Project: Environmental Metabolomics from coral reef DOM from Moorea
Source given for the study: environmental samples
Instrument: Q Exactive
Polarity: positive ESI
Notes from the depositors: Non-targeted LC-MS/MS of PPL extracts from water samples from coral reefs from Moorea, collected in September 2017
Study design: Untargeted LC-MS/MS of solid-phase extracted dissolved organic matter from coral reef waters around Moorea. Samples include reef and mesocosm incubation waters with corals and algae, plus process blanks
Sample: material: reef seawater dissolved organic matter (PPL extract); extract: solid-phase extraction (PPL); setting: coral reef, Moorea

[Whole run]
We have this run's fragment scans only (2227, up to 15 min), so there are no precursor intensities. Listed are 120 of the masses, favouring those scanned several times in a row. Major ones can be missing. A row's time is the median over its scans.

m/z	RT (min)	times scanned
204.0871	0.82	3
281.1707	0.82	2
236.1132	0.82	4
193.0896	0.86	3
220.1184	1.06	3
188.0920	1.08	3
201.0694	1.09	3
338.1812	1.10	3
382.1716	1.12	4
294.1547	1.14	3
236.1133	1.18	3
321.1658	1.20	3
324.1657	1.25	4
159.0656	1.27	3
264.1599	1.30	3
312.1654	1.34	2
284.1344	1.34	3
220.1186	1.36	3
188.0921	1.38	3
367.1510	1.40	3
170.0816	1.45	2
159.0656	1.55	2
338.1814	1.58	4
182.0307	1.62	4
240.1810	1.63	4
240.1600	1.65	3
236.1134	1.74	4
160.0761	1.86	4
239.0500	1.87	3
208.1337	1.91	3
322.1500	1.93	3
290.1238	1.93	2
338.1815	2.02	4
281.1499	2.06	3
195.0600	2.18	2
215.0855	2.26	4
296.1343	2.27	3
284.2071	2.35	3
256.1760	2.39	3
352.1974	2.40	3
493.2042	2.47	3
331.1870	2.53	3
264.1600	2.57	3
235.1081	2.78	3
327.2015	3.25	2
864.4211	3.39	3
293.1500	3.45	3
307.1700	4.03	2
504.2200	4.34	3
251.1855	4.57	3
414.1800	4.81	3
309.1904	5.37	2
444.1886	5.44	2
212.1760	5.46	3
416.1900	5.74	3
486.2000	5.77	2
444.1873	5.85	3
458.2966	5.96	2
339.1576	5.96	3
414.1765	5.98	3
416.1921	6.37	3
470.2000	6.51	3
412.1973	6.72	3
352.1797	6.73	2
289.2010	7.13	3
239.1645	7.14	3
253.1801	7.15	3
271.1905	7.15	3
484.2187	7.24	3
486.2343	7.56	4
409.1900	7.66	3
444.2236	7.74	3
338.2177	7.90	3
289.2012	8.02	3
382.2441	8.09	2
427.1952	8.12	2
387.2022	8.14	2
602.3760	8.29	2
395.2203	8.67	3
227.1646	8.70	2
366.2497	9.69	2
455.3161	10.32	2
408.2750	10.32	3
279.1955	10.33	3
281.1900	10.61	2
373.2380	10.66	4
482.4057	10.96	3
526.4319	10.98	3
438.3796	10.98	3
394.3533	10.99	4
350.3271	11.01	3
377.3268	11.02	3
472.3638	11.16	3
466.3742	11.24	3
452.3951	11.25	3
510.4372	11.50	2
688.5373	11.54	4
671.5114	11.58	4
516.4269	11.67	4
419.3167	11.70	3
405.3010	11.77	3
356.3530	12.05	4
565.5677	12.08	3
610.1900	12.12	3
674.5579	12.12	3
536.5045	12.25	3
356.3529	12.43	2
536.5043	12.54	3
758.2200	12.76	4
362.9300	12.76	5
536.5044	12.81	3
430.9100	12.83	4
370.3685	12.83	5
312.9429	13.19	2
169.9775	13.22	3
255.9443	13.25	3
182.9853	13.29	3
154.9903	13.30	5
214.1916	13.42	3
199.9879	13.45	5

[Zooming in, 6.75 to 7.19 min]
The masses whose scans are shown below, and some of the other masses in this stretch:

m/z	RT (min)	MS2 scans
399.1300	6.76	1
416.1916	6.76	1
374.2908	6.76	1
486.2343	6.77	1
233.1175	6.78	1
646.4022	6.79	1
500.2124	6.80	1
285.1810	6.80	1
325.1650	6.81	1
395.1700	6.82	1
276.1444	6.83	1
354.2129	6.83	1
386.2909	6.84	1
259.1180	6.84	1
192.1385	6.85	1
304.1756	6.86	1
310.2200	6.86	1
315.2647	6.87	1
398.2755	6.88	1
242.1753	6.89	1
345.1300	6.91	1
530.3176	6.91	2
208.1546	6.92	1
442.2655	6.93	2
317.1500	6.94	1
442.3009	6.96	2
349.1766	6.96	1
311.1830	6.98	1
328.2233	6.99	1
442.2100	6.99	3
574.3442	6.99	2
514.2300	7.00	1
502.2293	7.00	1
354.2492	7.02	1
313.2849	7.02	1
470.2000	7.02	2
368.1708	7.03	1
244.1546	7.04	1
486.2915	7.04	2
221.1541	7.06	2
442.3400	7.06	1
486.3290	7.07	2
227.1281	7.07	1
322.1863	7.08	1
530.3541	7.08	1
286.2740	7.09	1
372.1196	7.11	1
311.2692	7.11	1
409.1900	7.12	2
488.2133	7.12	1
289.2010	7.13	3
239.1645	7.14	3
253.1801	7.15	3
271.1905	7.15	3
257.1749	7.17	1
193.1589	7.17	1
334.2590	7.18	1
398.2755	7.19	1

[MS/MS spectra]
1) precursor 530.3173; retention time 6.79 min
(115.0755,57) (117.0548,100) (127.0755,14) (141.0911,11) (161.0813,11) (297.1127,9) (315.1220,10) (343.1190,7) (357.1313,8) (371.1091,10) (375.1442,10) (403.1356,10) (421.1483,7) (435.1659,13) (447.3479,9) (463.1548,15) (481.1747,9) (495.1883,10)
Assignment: Ion C23H48NO12+, likely [M+NH4]+ of C23H44O12; structure open. Class: Carboxylic acids and derivatives. This scan alone may not settle the call.
Ranked candidates:
  0.35 C=COCCOCCOCCOCCOCCOCCOCCOCCOCCOCC(=O)OC as [M+NH4]+
  0.03 COC(=O)COCCOCCOCCOCCOCCOCCOCCOCCOCCOCCN as [M+H]+
  0.03 COC(=O)COCCOCCOCCOCCOCCOCCOCCOCC(=O)OC(C)(C)C as [M+NH4]+
  0.59 none of these
Peaks:
  m/z 115.0755 C6H11O2+
  m/z 117.0548 C5H9O3+
  m/z 127.0755 C7H11O2+
  m/z 141.0911 C8H13O2+
  m/z 161.0813 C7H13O4+

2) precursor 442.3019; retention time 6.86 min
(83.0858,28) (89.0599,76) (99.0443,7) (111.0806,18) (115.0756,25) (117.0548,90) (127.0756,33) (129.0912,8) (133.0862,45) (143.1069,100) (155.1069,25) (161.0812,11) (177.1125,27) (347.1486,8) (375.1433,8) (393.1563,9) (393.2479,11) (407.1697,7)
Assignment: Ion C20H44NO9+, likely [M+NH4]+ of C20H40O9; structure open.
Peaks:
  m/z 83.0858 C6H11+
  m/z 89.0599 C4H9O2+
  m/z 99.0443 C5H7O2+
  m/z 111.0806 C7H11O+
  m/z 115.0756 C6H11O2+
  m/z 117.0548 C5H9O3+
  m/z 127.0756 C7H11O2+
  m/z 129.0912 C7H13O2+
  m/z 133.0862 C6H13O3+
  m/z 143.1069 C8H15O2+
  m/z 155.1069 C9H15O2+
  m/z 161.0812 C7H13O4+
  m/z 177.1125 C8H17O4+
  m/z 393.2479 C19H37O8+

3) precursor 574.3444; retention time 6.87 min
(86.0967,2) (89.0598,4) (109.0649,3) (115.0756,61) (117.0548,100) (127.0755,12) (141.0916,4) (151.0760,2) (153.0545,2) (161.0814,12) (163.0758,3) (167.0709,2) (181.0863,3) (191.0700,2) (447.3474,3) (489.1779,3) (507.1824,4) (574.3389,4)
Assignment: Ion C25H52NO13+, likely [M+NH4]+ of C25H48O13; structure open.
Ranked candidates:
  0.42 C=COCCOCCOCCOCCOCCOCCOCCOCCOCCOCCOCC(=O)OC as [M+NH4]+
  0.08 CCCC(=O)OCCOCCOCCOCCOCCOCCOCCOCCOCCOCC(=O)OC as [M+NH4]+
  0.08 C=COCCOCCOCCOCCOCCOCCOCCOCCOCCOCCOCCC(=O)O as [M+NH4]+
  0.04 COC(=O)COCCOCCOCCOCCOCCOCCOCCOCCOCC(=O)OC(C)(C)C as [M+NH4]+
  0.04 COC(=O)COCCOCCOCCOCCOCCOCCOCCOCCOCCOCCOCCN as [M+H]+
  0.34 none of these
Peaks:
  m/z 115.0756 C6H11O2+
  m/z 117.0548 C5H9O3+
  m/z 127.0755 C7H11O2+
  m/z 141.0916 C8H13O2+
  m/z 161.0814 C7H13O4+
  m/z 574.3389 precursor

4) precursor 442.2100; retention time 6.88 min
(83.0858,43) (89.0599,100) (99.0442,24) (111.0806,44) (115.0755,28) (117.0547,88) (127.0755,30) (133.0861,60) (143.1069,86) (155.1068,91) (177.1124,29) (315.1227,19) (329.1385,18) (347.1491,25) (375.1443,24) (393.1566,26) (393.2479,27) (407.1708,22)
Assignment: By mass alone: 155.1068 C9H15O2+, 143.1069 C8H15O2+, 133.0861 C6H13O3+, 127.0755 C7H11O2+, 117.0547 C5H9O3+, 115.0755 C6H11O2+, 111.0806 C7H11O+, 99.0442 C5H7O2+, 89.0599 C4H9O2+, 83.0858 C6H11+. Possible markers: 133.0861 (polyethylene glycol unit), 89.0599 (polyethylene glycol unit).

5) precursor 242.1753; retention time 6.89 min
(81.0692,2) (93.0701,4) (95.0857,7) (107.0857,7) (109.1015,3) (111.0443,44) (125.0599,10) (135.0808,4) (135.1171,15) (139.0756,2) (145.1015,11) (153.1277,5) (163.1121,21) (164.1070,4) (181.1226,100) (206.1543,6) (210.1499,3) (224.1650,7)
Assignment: Ion formula C13H24NO3+; adduct and structure open.
Peaks:
  m/z 93.0701 C7H9+
  m/z 95.0857 C7H11+
  m/z 107.0857 C8H11+
  m/z 111.0443 C6H7O2+
  m/z 125.0599 C7H9O2+
  m/z 135.1171 C10H15+
  m/z 145.1015 C11H13+
  m/z 153.1277 C10H17O+ loss of C3H7NO2
  m/z 163.1121 C11H15O+
  m/z 181.1226 C11H17O2+ loss of C2H7NO
  m/z 206.1543 C13H20NO+ loss of 2 H2O
  m/z 224.1650 C13H22NO2+ loss of H2O

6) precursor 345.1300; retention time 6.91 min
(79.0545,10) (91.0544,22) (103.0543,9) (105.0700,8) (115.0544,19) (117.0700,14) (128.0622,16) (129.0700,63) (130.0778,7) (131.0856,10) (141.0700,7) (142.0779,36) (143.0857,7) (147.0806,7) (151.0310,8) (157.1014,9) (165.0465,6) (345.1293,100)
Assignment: By mass alone: 157.1014 C12H13+, 143.0857 C11H11+, 141.0700 C11H9+, 131.0856 C10H11+, 129.0700 C10H9+, 117.0700 C9H9+, 115.0544 C9H7+, 105.0700 C8H9+, 103.0543 C8H7+, 91.0544 C7H7+, 79.0545 C6H7+. Possible markers: 91.0544 (benzyl or tropylium).

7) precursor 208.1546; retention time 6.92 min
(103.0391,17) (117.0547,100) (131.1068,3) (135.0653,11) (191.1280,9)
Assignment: Ion C9H22NO4+, likely [M+NH4]+ of C9H18O4; structure open. Some main peaks are unassigned, so the spectrum may be mixed.

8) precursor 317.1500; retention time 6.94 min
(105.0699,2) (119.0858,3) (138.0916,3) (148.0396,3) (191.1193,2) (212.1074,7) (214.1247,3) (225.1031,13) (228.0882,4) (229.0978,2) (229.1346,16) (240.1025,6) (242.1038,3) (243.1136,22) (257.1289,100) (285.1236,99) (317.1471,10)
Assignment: Ion C17H21N2O4+, likely [M+H]+ of C17H20N2O4; structure open.
Peaks:
  m/z 212.1074 C14H14NO+
  m/z 225.1031 C14H13N2O+ loss of C3H8O3
  m/z 229.1346 C14H17N2O+ loss of C3H4O3
  m/z 240.1025 C15H14NO2+ loss of C2H7NO2
  m/z 243.1136 C14H15N2O2+ loss of C3H6O2
  m/z 257.1289 C15H17N2O2+ loss of C2H4O2
  m/z 285.1236 C16H17N2O3+ loss of CH4O
  m/z 317.1471 precursor

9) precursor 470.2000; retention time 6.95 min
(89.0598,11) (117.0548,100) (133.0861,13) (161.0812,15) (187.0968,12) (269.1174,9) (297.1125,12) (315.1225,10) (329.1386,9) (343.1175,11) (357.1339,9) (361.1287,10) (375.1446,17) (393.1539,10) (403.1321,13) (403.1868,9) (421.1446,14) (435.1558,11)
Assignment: Tentative formulas, best first: C20H33NNaO10+ 0.36. By mass alone: 161.0812 C7H13O4+, 133.0861 C6H13O3+, 117.0548 C5H9O3+, 89.0598 C4H9O2+.

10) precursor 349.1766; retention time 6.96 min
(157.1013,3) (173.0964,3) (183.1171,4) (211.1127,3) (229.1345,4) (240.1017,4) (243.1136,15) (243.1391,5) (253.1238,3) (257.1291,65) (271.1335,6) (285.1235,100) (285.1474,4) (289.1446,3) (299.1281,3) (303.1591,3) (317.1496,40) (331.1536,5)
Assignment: Ion C18H25N2O5+, likely [M+H]+ of C18H24N2O5; structure open.
Peaks:
  m/z 183.1171 C14H15+
  m/z 229.1345 C14H17N2O+
  m/z 240.1017 C15H14NO2+
  m/z 243.1136 C14H15N2O2+
  m/z 243.1391 C16H19O2+
  m/z 257.1291 C15H17N2O2+ loss of C3H8O3
  m/z 271.1335 C17H19O3+ loss of CH6N2O2
  m/z 285.1235 C16H17N2O3+
  m/z 317.1496 C17H21N2O4+ loss of CH4O

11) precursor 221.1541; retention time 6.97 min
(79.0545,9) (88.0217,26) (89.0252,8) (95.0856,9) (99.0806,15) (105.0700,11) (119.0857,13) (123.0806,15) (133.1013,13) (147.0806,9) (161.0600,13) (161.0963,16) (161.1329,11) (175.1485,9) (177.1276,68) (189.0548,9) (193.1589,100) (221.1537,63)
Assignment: Ion formula C14H21O2+; adduct and structure open.
Peaks:
  m/z 79.0545 C6H7+
  m/z 95.0856 C7H11+
  m/z 99.0806 C6H11O+
  m/z 105.0700 C8H9+
  m/z 119.0857 C9H11+
  m/z 123.0806 C8H11O+ loss of C6H10O
  m/z 133.1013 C10H13+ loss of C4H8O2
  m/z 147.0806 C10H11O+ loss of C4H10O
  m/z 161.0963 C11H13O+ loss of C3H8O
  m/z 161.1329 C12H17+ loss of C2H4O2
  m/z 175.1485 C13H19+ loss of CH2O2
  m/z 177.1276 C12H17O+ loss of C2H4O
  m/z 193.1589 C13H21O+ loss of CO
  m/z 221.1537 precursor

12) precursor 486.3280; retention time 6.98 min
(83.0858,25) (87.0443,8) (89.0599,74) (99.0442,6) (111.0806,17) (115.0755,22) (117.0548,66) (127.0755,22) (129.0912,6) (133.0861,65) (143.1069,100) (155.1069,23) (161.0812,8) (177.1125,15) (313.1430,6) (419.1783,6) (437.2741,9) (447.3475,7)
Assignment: Ion C22H48NO10+, likely [M+NH4]+ of C22H44O10; structure open.
Peaks:
  m/z 83.0858 C6H11+
  m/z 87.0443 C4H7O2+
  m/z 89.0599 C4H9O2+
  m/z 99.0442 C5H7O2+
  m/z 111.0806 C7H11O+
  m/z 115.0755 C6H11O2+
  m/z 117.0548 C5H9O3+
  m/z 127.0755 C7H11O2+
  m/z 129.0912 C7H13O2+
  m/z 133.0861 C6H13O3+
  m/z 143.1069 C8H15O2+
  m/z 155.1069 C9H15O2+
  m/z 161.0812 C7H13O4+
  m/z 177.1125 C8H17O4+
  m/z 437.2741 C21H41O9+

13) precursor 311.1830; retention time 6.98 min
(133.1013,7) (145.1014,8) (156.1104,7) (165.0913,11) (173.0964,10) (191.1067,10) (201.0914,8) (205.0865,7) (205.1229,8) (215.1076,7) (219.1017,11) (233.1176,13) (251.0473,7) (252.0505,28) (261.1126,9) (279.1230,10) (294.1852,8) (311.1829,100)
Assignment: Ion formula C15H28NaO5+; adduct and structure open. Another ion of the same compound would help confirm this.

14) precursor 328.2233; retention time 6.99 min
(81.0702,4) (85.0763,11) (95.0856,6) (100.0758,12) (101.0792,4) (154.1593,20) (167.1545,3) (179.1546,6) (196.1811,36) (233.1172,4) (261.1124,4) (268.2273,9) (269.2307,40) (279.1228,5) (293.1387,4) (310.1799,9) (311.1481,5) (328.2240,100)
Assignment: Precursor loses C5H8O4 to 196.1811. By mass alone: 167.1545 C10H19N2+, 154.1593 C10H20N+, 100.0758 C5H10NO+, 95.0856 C7H11+, 85.0763 C4H9N2+, 81.0702 C6H9+.

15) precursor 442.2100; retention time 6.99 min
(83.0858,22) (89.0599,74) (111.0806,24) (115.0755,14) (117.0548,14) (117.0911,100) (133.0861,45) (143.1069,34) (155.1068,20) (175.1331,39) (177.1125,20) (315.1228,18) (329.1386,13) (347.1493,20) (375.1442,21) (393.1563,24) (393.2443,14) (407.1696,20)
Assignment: By mass alone: 155.1068 C9H15O2+, 143.1069 C8H15O2+, 133.0861 C6H13O3+, 117.0911 C6H13O2+, 117.0548 C5H9O3+, 115.0755 C6H11O2+, 111.0806 C7H11O+, 89.0599 C4H9O2+, 83.0858 C6H11+. Possible markers: 133.0861 (polyethylene glycol unit), 89.0599 (polyethylene glycol unit).

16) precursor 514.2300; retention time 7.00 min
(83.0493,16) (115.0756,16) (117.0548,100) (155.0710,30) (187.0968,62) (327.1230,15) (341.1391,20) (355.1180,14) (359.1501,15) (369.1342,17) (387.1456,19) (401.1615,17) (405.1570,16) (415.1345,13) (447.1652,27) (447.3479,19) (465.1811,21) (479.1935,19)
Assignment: Ion C24H36NO11+, likely [M+NH4]+ of C24H32O11; structure open. This scan alone may not settle the call.
Peaks:
  m/z 83.0493 C5H7O+
  m/z 115.0756 C6H11O2+
  m/z 117.0548 C5H9O3+
  m/z 155.0710 C8H11O3+
  m/z 187.0968 C9H15O4+
  m/z 369.1342 C21H21O6+
  m/z 447.1652 C23H27O9+

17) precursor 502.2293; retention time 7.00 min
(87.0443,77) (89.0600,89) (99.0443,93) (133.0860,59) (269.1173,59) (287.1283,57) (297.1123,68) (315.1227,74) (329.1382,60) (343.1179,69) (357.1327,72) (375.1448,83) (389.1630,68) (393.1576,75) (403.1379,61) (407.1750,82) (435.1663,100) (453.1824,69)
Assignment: Ion C23H36NO11+, likely [M+NH4]+ of C23H32O11; structure open.

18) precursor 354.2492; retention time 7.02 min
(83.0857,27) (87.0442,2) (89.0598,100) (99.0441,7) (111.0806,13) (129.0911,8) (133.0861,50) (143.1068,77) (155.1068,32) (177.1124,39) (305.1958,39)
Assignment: Ion C16H36NO7+, likely [M+NH4]+ of C16H32O7; structure open.
Peaks:
  m/z 83.0857 C6H11+
  m/z 89.0598 C4H9O2+
  m/z 99.0441 C5H7O2+
  m/z 111.0806 C7H11O+
  m/z 129.0911 C7H13O2+
  m/z 133.0861 C6H13O3+
  m/z 143.1068 C8H15O2+
  m/z 155.1068 C9H15O2+
  m/z 177.1124 C8H17O4+
  m/z 305.1958 C15H29O6+

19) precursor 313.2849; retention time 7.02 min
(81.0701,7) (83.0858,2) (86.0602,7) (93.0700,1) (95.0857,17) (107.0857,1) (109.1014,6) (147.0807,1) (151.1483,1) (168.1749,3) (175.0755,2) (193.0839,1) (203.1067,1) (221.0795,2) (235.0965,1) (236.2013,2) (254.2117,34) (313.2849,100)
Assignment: Tentative formulas, best first: C18H37N2O2+ 0.29. Precursor loses C3H9N to 254.2117. By mass alone: 168.1749 C11H22N+, 109.1014 C8H13+, 95.0857 C7H11+, 86.0602 C4H8NO+, 83.0858 C6H11+, 81.0701 C6H9+.

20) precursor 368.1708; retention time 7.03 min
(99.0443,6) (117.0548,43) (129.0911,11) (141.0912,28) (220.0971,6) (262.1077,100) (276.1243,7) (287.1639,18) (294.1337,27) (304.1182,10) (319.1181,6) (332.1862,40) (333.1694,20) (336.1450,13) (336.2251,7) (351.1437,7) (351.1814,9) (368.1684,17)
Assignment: Ion formula probably C18H26NO7+.
Peaks:
  m/z 99.0443 C5H7O2+
  m/z 117.0548 C5H9O3+
  m/z 129.0911 C7H13O2+
  m/z 141.0912 C8H13O2+
  m/z 220.0971 C12H14NO3+
  m/z 262.1077 C14H16NO4+
  m/z 276.1243 C15H18NO4+ loss of C3H8O3
  m/z 294.1337 C15H20NO5+ loss of C3H6O2
  m/z 304.1182 C16H18NO5+
  m/z 319.1181 C17H19O6+
  m/z 336.1450 C17H22NO6+ loss of CH4O
  m/z 351.1437 C18H23O7+ loss of NH3
  m/z 368.1684 precursor

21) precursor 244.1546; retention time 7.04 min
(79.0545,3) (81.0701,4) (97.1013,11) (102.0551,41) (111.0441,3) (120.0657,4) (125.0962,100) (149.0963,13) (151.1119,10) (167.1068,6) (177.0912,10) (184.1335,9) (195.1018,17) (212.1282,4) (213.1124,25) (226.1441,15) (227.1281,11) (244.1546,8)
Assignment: Ion formula C12H22NO4+; adduct and structure open. Class: Carboxylic acids and derivatives.
Peaks:
  m/z 97.1013 C7H13+
  m/z 102.0551 C4H8NO2+
  m/z 120.0657 C4H10NO3+
  m/z 125.0962 C8H13O+
  m/z 149.0963 C10H13O+
  m/z 151.1119 C10H15O+ loss of C2H7NO3
  m/z 167.1068 C10H15O2+ loss of C2H7NO2
  m/z 177.0912 C11H13O2+
  m/z 184.1335 C10H18NO2+ loss of C2H4O2
  m/z 195.1018 C11H15O3+
  m/z 213.1124 C11H17O4+ loss of CH5N
  m/z 226.1441 C12H20NO3+ loss of H2O
  m/z 227.1281 C12H19O4+ loss of NH3
  m/z 244.1546 precursor

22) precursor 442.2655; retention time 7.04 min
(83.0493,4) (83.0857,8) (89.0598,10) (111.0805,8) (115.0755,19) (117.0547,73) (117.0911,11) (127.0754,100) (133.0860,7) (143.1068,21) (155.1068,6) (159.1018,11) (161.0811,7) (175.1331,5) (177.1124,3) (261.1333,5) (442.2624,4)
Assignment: Ion C19H40NO10+, likely [M+NH4]+ of C19H36O10; structure open.
Peaks:
  m/z 83.0857 C6H11+
  m/z 89.0598 C4H9O2+
  m/z 111.0805 C7H11O+
  m/z 115.0755 C6H11O2+
  m/z 117.0547 C5H9O3+
  m/z 117.0911 C6H13O2+
  m/z 127.0754 C7H11O2+
  m/z 133.0860 C6H13O3+
  m/z 143.1068 C8H15O2+
  m/z 155.1068 C9H15O2+
  m/z 159.1018 C8H15O3+
  m/z 161.0811 C7H13O4+
  m/z 175.1331 C9H19O3+
  m/z 442.2624 precursor

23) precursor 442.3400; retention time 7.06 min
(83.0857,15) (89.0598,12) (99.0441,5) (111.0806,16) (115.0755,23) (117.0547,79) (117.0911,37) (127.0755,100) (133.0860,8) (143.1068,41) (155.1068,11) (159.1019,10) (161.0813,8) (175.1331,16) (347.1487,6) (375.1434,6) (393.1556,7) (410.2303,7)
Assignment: Ion C21H48NO8+, likely [M+NH4]+ of C21H44O8; structure open.
Peaks:
  m/z 83.0857 C6H11+
  m/z 89.0598 C4H9O2+
  m/z 99.0441 C5H7O2+
  m/z 111.0806 C7H11O+
  m/z 115.0755 C6H11O2+
  m/z 117.0547 C5H9O3+
  m/z 117.0911 C6H13O2+
  m/z 127.0755 C7H11O2+
  m/z 133.0860 C6H13O3+
  m/z 143.1068 C8H15O2+
  m/z 155.1068 C9H15O2+
  m/z 159.1019 C8H15O3+
  m/z 161.0813 C7H13O4+
  m/z 175.1331 C9H19O3+

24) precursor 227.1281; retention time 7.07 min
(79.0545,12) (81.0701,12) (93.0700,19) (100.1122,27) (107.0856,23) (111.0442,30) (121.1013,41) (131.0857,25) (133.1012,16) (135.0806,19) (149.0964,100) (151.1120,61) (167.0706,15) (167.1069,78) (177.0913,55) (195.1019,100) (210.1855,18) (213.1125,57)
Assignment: Precursor loses CH4O to 195.1019, C2H4O2 to 167.1069, C6H10O4 to 81.0701. By mass alone: 167.1069 C10H15O2+, 167.0706 C9H11O3+, 151.1120 C10H15O+, 149.0964 C10H13O+, 135.0806 C9H11O+, 133.1012 C10H13+, 121.1013 C9H13+, 111.0442 C6H7O2+, 107.0856 C8H11+, 93.0700 C7H9+, 81.0701 C6H9+, 79.0545 C6H7+.

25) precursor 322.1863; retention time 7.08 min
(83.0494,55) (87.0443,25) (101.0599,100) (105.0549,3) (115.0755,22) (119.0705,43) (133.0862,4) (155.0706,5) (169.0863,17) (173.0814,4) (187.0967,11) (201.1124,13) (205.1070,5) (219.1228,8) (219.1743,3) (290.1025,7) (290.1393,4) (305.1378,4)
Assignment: Ion C14H28NO7+, likely [M+NH4]+ of C14H24O7; structure open.
Peaks:
  m/z 83.0494 C5H7O+
  m/z 87.0443 C4H7O2+
  m/z 101.0599 C5H9O2+
  m/z 115.0755 C6H11O2+
  m/z 119.0705 C5H11O3+
  m/z 155.0706 C8H11O3+
  m/z 169.0863 C9H13O3+
  m/z 187.0967 C9H15O4+
  m/z 201.1124 C10H17O4+
  m/z 205.1070 C9H17O5+
  m/z 219.1228 C10H19O5+

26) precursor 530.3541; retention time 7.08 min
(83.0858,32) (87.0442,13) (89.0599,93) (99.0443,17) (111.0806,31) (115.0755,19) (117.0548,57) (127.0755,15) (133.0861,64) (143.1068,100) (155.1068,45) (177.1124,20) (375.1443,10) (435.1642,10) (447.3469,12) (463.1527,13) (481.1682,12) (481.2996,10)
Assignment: Ion C24H52NO11+, likely [M+NH4]+ of C24H48O11; structure open.
Peaks:
  m/z 83.0858 C6H11+
  m/z 87.0442 C4H7O2+
  m/z 89.0599 C4H9O2+
  m/z 99.0443 C5H7O2+
  m/z 111.0806 C7H11O+
  m/z 115.0755 C6H11O2+
  m/z 117.0548 C5H9O3+
  m/z 127.0755 C7H11O2+
  m/z 133.0861 C6H13O3+
  m/z 143.1068 C8H15O2+
  m/z 155.1068 C9H15O2+
  m/z 177.1124 C8H17O4+

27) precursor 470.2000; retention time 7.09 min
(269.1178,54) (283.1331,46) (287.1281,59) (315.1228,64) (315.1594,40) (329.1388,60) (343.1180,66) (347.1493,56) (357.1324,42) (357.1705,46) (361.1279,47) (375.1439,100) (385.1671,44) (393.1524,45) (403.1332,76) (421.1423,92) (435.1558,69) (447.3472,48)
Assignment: Ion formula probably C20H33NNaO10+. Another ion of the same compound would help confirm this.
Peaks:
  m/z 269.1178 C17H17O3+
  m/z 283.1331 C18H19O3+
  m/z 287.1281 C17H19O4+
  m/z 315.1228 C18H19O5+
  m/z 315.1594 C19H23O4+
  m/z 329.1388 C19H21O5+
  m/z 343.1180 C19H19O6+
  m/z 347.1493 C19H23O6+
  m/z 361.1279 C19H21O7+
  m/z 375.1439 C20H23O7+
  m/z 393.1524 C18H26NaO8+ loss of C2H7NO2

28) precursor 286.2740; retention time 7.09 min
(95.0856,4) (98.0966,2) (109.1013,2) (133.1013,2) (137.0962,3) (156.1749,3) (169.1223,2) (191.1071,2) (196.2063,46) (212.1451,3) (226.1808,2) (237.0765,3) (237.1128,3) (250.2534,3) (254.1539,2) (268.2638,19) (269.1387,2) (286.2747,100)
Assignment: Ion C17H36NO2+, likely [M+H]+ of C17H35NO2; structure open.
Peaks:
  m/z 95.0856 C7H11+
  m/z 98.0966 C6H12N+
  m/z 109.1013 C8H13+
  m/z 137.0962 C9H13O+
  m/z 156.1749 C10H22N+
  m/z 196.2063 C13H26N+ loss of C4H10O2
  m/z 250.2534 C17H32N+ loss of 2 H2O
  m/z 268.2638 C17H34NO+ loss of H2O
  m/z 286.2747 precursor

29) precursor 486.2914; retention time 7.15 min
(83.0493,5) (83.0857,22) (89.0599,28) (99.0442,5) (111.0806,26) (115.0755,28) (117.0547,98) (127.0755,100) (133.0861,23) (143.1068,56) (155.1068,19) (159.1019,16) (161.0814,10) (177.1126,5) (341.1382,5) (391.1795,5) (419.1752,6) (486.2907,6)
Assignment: Ion C21H44NO11+, likely [M+NH4]+ of C21H40O11; structure open.
Peaks:
  m/z 83.0493 C5H7O+
  m/z 83.0857 C6H11+
  m/z 89.0599 C4H9O2+
  m/z 99.0442 C5H7O2+
  m/z 111.0806 C7H11O+
  m/z 115.0755 C6H11O2+
  m/z 117.0547 C5H9O3+
  m/z 127.0755 C7H11O2+
  m/z 133.0861 C6H13O3+
  m/z 143.1068 C8H15O2+
  m/z 155.1068 C9H15O2+
  m/z 159.1019 C8H15O3+
  m/z 161.0814 C7H13O4+
  m/z 177.1126 C8H17O4+
  m/z 486.2907 precursor

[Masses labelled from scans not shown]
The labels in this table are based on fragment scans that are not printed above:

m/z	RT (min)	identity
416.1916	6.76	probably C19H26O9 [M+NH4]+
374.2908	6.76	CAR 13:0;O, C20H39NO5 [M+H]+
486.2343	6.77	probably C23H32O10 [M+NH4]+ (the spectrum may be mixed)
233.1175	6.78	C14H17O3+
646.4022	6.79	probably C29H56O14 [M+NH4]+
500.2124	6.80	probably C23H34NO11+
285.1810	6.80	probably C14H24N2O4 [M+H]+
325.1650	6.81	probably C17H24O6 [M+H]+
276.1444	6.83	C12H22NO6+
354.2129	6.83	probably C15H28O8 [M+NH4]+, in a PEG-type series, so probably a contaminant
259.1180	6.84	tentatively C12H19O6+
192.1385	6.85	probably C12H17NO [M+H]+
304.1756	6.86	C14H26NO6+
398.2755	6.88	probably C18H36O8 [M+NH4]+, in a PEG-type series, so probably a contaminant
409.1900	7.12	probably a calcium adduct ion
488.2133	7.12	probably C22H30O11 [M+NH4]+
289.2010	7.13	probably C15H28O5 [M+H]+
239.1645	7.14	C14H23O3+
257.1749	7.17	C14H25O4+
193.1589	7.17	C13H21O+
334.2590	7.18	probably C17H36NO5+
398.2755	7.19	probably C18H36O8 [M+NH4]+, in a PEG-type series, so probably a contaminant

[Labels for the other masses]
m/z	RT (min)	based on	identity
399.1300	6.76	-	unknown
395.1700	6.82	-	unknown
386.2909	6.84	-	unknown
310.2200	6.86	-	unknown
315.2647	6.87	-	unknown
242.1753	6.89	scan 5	C13H24NO3+
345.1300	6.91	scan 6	unknown
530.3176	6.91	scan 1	probably C23H44O12 [M+NH4]+, in a PEG-type series, so probably a contaminant
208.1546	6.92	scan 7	probably C9H18O4 [M+NH4]+ (the spectrum may be mixed)
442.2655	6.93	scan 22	probably C19H36O10 [M+NH4]+, in a PEG-type series, so probably a contaminant
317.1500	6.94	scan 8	probably C17H20N2O4 [M+H]+
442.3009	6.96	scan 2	probably C20H40O9 [M+NH4]+, in a PEG-type series, so probably a contaminant
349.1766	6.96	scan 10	probably C18H24N2O5 [M+H]+
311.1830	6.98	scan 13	probably C15H28NaO5+
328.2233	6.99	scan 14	unknown
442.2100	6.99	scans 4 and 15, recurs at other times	unknown (perhaps background, or a peak's tail)
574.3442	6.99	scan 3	probably C25H48O13 [M+NH4]+, in a PEG-type series, so probably a contaminant
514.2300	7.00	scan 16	probably C24H32O11 [M+NH4]+
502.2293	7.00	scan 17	probably C23H32O11 [M+NH4]+
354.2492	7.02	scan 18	probably C16H32O7 [M+NH4]+, in a PEG-type series, so probably a contaminant
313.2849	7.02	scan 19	unknown
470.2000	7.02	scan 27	tentatively C20H33NNaO10+
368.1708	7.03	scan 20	tentatively C18H26NO7+
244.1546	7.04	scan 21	C12H22NO4+
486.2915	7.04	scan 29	probably C21H40O11 [M+NH4]+, in a PEG-type series, so probably a contaminant
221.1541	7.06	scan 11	C14H21O2+
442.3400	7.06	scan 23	probably C21H44O8 [M+NH4]+
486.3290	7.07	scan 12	probably C22H44O10 [M+NH4]+, in a PEG-type series, so probably a contaminant
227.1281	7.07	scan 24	unknown
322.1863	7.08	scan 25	probably C14H24O7 [M+NH4]+
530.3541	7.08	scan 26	probably C24H48O11 [M+NH4]+, in a PEG-type series, so probably a contaminant
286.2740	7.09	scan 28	probably C17H35NO2 [M+H]+
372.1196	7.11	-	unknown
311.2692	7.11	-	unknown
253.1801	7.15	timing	probably [M+H-2H2O]+ of the molecule that gives 289.2010 (C15H28O5)
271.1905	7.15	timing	probably [M+H-H2O]+ of the molecule that gives 289.2010 (C15H28O5)

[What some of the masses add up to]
- At 7.13 min, 3 masses probably come from one molecule, C15H28O5: 289.2010 [M+H]+, 271.1905 [M+H-H2O]+ and 253.1801 [M+H-2H2O]+.